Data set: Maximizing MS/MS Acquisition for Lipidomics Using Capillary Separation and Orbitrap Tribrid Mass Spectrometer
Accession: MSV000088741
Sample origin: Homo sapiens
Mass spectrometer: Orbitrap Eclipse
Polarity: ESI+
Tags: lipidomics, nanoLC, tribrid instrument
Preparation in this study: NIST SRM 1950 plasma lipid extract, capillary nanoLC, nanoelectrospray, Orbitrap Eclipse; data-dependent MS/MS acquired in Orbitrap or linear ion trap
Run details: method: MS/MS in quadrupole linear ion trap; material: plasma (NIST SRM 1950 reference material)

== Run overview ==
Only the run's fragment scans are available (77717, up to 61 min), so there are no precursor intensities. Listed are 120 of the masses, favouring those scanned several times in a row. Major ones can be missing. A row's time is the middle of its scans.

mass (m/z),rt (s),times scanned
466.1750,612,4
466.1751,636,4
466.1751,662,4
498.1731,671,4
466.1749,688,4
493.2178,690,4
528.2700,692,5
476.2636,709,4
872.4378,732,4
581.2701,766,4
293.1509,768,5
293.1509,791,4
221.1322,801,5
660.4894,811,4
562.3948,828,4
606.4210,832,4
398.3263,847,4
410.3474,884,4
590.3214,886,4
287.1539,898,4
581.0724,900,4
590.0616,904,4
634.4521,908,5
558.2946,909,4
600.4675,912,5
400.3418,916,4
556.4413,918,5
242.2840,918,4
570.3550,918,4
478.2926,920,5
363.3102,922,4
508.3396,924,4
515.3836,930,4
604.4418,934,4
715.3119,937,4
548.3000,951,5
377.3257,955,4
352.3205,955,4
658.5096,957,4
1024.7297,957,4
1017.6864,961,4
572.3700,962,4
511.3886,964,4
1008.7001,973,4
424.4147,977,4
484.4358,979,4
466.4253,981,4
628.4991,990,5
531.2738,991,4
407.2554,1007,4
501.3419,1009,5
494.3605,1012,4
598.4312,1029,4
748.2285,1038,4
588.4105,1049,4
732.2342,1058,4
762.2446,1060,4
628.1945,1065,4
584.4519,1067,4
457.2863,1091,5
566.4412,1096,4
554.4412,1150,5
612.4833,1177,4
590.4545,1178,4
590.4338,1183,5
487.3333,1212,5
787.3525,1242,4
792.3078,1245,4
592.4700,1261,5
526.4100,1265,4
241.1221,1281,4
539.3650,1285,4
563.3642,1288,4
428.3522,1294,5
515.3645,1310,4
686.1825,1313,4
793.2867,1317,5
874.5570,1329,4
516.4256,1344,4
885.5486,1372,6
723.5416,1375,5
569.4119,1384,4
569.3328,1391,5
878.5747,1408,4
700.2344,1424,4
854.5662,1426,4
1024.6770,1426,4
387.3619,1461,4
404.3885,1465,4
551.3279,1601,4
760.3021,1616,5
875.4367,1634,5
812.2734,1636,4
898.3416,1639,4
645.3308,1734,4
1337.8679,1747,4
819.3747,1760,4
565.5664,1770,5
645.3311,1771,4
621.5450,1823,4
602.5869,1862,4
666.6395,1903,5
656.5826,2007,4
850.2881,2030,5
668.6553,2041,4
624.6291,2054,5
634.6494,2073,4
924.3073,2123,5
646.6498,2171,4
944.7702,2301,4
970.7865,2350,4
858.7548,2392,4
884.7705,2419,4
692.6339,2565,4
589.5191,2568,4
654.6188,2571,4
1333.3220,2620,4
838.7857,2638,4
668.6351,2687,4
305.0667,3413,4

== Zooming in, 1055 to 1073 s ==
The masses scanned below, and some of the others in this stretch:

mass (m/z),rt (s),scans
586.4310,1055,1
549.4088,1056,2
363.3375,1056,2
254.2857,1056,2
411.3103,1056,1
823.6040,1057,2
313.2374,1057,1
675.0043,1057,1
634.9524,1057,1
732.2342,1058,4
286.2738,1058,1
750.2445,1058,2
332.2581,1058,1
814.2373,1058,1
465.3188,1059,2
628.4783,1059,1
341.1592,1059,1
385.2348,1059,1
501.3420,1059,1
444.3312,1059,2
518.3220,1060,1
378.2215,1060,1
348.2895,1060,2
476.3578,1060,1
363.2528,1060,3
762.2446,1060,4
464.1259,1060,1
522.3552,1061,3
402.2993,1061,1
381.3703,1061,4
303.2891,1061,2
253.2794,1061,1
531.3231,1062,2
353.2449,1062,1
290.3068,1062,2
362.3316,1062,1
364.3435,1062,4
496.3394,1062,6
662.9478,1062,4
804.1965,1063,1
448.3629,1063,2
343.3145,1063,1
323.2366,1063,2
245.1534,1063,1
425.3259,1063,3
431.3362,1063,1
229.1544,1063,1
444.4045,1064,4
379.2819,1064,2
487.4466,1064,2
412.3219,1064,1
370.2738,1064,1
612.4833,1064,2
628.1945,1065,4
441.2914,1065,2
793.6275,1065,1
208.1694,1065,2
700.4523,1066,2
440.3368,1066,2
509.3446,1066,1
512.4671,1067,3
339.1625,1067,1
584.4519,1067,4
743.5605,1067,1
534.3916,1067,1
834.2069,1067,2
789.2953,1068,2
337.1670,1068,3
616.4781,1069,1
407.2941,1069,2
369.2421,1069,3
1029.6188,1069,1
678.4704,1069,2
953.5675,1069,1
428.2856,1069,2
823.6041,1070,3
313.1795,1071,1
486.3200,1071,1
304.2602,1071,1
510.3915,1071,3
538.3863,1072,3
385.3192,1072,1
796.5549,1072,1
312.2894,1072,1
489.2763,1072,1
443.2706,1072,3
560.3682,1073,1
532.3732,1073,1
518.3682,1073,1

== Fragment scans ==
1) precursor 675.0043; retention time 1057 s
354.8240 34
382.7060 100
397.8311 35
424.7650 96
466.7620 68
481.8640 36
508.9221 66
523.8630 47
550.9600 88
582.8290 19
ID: Reads as inorganic or metal-containing ion. (p = 0.65)

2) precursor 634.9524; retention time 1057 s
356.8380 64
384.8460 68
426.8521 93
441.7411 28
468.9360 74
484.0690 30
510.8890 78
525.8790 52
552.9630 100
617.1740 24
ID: Reads as inorganic or metal-containing ion. (p = 0.65)

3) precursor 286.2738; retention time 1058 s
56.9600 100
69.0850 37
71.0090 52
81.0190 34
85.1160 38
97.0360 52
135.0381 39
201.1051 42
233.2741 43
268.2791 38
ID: Tentative composition C17H36NO2+. Some main peaks are unassigned, so the spectrum may be mixed.

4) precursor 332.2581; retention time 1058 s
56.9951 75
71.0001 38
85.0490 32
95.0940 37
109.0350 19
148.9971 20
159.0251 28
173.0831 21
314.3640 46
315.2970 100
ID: Tentative composition C21H34NO2+. This scan alone may not settle the call. Some main peaks are unassigned, so the spectrum may be mixed.

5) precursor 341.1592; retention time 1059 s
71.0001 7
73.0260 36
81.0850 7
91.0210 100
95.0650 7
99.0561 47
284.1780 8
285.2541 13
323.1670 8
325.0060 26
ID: Tentative composition C17H25O7+. Another ion of the same compound would help confirm this. Some main peaks are unassigned, so the spectrum may be mixed.

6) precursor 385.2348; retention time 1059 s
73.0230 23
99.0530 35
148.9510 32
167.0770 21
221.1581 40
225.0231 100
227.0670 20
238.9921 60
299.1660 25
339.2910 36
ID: Tentative composition C22H34NaO4+. Another ion of the same compound would help confirm this. Some main peaks are unassigned, so the spectrum may be mixed.

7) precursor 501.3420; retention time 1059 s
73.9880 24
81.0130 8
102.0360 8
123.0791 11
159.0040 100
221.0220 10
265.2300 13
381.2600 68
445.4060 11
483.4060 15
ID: Tentative composition C27H49O8+. Another ion of the same compound would help confirm this.

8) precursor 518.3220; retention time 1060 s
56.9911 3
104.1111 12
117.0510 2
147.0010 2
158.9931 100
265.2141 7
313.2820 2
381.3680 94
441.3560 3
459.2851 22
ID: A weak lead: LPC 16:0, C24H50NO7P, [M+Na]+. (p = 0.62).
Peak formulas, by exact mass:
  265.2141: C15H30NaO2+

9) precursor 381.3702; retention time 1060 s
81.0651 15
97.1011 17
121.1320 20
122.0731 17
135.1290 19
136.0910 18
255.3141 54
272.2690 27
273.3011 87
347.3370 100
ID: Unknown.

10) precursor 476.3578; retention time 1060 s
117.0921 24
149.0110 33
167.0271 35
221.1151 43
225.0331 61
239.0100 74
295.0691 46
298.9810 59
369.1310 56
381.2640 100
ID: Tentative composition C25H50NO7+.

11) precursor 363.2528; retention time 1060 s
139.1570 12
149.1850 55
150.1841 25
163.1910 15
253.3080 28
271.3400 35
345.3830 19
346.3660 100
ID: Tentative composition C22H35O4+. Some main peaks are unassigned, so the spectrum may be mixed.

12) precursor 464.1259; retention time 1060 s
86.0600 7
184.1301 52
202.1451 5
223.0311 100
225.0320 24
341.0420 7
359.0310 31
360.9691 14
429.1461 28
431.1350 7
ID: Reads as siloxane background ion. This scan alone may not settle the call. (p = 0.93)

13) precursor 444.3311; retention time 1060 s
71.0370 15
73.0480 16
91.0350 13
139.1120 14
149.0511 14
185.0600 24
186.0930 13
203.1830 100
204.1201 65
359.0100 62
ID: Composition C24H46NO6+; not identified further. This scan alone may not settle the call. Some main peaks are unassigned, so the spectrum may be mixed.

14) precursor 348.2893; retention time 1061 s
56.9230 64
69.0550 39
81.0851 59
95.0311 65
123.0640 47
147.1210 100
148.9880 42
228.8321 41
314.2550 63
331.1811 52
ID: Tentative composition C22H38NO2+. Some main peaks are unassigned, so the spectrum may be mixed.

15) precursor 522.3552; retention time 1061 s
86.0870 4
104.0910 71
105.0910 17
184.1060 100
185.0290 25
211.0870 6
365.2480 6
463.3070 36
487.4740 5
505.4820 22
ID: Composition C26H53NO7P+; not identified further. This scan alone may not settle the call. Some main peaks are unassigned, so the spectrum may be mixed.

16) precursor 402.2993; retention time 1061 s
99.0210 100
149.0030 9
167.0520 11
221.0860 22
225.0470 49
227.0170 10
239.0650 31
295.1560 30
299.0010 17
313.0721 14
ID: Reads as siloxane background ion. This scan alone may not settle the call. (p = 0.93)

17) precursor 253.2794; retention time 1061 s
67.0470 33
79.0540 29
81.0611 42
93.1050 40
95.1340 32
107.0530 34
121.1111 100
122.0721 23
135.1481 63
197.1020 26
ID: Unassigned.

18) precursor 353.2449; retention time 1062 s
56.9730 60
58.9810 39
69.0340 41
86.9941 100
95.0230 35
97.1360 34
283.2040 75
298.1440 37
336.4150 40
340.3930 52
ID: Tentative composition C22H34NaO2+. Another ion of the same compound would help confirm this. Some main peaks are unassigned, so the spectrum may be mixed.

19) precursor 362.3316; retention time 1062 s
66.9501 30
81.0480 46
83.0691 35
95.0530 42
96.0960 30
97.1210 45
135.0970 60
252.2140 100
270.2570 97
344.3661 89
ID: Unassigned.

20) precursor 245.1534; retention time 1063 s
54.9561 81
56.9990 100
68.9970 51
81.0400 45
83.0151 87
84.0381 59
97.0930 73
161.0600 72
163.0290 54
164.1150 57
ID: No annotation.

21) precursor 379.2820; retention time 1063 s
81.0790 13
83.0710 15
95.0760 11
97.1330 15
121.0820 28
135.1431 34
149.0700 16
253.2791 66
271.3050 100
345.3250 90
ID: Tentative composition C21H40NaO4+. Another ion of the same compound would help confirm this. Some main peaks are unassigned, so the spectrum may be mixed.

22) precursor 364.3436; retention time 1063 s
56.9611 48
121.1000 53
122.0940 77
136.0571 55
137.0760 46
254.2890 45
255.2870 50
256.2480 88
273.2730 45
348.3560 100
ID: Unassigned.

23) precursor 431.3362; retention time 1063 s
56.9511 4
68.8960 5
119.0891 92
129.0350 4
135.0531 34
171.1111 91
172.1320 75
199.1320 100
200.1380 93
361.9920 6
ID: Tentative composition C24H47O6+. This scan alone may not settle the call. Some main peaks are unassigned, so the spectrum may be mixed.

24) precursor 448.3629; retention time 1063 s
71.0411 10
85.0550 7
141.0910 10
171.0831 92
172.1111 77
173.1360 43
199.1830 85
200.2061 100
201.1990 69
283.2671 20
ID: No annotation.

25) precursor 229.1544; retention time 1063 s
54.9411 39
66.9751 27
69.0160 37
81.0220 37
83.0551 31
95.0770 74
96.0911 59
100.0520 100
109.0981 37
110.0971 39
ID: No confident match or formula.

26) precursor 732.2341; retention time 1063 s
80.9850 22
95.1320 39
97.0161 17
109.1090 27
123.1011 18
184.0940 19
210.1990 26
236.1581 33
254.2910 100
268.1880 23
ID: No confident match or formula.

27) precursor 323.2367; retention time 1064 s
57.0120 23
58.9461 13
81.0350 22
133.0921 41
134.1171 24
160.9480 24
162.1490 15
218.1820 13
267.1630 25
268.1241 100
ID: Not annotated.

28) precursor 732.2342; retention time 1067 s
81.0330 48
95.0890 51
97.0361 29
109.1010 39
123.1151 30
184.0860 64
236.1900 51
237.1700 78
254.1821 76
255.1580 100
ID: Unknown.

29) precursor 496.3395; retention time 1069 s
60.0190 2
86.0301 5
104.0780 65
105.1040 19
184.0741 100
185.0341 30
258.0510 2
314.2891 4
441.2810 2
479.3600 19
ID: Tentative composition C24H51NO7P+. Some main peaks are unassigned, so the spectrum may be mixed.

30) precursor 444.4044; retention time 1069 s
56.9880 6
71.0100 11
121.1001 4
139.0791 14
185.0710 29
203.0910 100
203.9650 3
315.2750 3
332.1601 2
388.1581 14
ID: Composition C26H54NO4+; not identified further. This scan alone may not settle the call. Some main peaks are unassigned, so the spectrum may be mixed.

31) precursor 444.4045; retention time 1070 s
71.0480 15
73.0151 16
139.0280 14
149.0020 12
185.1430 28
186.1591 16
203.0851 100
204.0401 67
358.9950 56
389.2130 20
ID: Tentative composition C26H54NO4+.

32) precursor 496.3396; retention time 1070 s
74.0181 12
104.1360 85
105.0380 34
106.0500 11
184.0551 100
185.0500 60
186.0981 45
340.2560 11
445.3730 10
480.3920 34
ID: Composition C24H51NO7P+; not identified further. This scan alone may not settle the call. Some main peaks are unassigned, so the spectrum may be mixed.

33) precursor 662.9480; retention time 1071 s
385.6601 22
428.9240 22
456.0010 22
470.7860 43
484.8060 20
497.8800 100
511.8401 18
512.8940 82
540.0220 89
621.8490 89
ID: Reads as inorganic or metal-containing ion. (p = 0.65)

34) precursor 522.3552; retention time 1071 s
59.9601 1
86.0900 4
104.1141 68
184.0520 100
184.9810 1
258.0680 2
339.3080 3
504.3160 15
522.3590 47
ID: Composition C26H53NO7P+; not identified further. (p = 0.98) Likely class: Glycerophospholipids. This scan alone may not settle the call.

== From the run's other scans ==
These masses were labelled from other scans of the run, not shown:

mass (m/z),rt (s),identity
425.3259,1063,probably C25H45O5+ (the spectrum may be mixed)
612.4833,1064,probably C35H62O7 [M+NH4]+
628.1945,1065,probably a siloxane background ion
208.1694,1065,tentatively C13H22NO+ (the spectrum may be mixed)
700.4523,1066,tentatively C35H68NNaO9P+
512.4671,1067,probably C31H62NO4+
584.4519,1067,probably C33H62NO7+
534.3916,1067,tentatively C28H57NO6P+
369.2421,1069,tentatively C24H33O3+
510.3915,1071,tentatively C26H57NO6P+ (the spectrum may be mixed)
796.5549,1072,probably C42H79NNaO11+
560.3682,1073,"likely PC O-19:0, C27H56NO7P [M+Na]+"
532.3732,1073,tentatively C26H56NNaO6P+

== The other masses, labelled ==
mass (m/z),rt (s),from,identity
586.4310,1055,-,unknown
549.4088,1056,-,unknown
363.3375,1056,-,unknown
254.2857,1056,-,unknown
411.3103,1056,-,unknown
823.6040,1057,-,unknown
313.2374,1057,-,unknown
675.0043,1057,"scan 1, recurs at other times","probably an inorganic or metal-containing ion (perhaps background, or a peak's tail)"
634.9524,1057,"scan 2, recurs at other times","probably an inorganic or metal-containing ion (perhaps background, or a peak's tail)"
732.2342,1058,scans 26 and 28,unknown
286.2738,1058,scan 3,tentatively C17H36NO2+ (the spectrum may be mixed)
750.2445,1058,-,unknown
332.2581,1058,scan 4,tentatively C21H34NO2+ (the spectrum may be mixed)
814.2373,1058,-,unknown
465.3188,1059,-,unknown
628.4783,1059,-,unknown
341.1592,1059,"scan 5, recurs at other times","tentatively C17H25O7+ (the spectrum may be mixed) (perhaps background, or a peak's tail)"
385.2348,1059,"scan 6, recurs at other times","tentatively C22H34NaO4+ (the spectrum may be mixed) (perhaps background, or a peak's tail)"
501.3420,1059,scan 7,tentatively C27H49O8+
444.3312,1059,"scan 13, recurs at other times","probably C24H46NO6+ (the spectrum may be mixed) (perhaps background, or a peak's tail)"
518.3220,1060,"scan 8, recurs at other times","tentatively LPC 16:0, C24H50NO7P [M+Na]+ (perhaps background, or a peak's tail)"
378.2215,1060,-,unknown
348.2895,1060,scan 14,tentatively C22H38NO2+ (the spectrum may be mixed)
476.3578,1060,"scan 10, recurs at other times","tentatively C25H50NO7+ (perhaps background, or a peak's tail)"
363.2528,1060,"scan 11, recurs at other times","tentatively C22H35O4+ (the spectrum may be mixed) (perhaps background, or a peak's tail)"
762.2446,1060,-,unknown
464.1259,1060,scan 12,probably a siloxane background ion
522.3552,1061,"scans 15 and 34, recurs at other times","probably C26H53NO7P+ (the spectrum may be mixed) (perhaps background, or a peak's tail)"
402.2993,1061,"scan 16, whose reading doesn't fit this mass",unknown
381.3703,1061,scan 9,unknown
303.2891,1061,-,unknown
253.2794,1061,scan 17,unknown
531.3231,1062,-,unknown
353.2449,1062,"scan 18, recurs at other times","tentatively C22H34NaO2+ (the spectrum may be mixed) (perhaps background, or a peak's tail)"
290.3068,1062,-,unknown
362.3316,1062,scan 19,unknown
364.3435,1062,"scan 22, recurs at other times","unknown (perhaps background, or a peak's tail)"
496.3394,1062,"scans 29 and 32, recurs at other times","tentatively C24H51NO7P+ (the spectrum may be mixed) (perhaps background, or a peak's tail)"
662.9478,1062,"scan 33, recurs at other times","probably an inorganic or metal-containing ion (perhaps background, or a peak's tail)"
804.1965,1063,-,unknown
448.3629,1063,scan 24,unknown
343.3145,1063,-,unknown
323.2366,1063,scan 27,unknown
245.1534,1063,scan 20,unknown
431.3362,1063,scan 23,tentatively C24H47O6+ (the spectrum may be mixed)
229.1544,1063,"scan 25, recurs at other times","unknown (perhaps background, or a peak's tail)"
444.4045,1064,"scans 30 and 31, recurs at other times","probably C26H54NO4+ (the spectrum may be mixed) (perhaps background, or a peak's tail)"
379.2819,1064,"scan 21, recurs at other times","tentatively C21H40NaO4+ (the spectrum may be mixed) (perhaps background, or a peak's tail)"
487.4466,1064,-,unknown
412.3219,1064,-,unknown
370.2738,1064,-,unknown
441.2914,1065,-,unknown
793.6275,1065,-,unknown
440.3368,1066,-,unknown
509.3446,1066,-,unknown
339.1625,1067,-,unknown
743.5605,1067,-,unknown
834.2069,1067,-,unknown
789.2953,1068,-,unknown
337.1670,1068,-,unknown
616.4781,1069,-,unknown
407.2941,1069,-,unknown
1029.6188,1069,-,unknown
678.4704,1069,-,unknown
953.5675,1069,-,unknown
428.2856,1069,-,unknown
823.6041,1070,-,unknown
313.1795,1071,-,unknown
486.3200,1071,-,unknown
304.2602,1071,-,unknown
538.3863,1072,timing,probably [M+H]+ of the molecule that gives 560.3682 (likely PC O-19:0)
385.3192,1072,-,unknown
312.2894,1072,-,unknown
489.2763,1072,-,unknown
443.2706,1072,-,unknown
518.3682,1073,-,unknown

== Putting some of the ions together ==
- At 1073 s, 2 masses probably come from one molecule, likely PC O-19:0 (C27H56NO7P): 560.3682 [M+Na]+ and 538.3863 [M+H]+.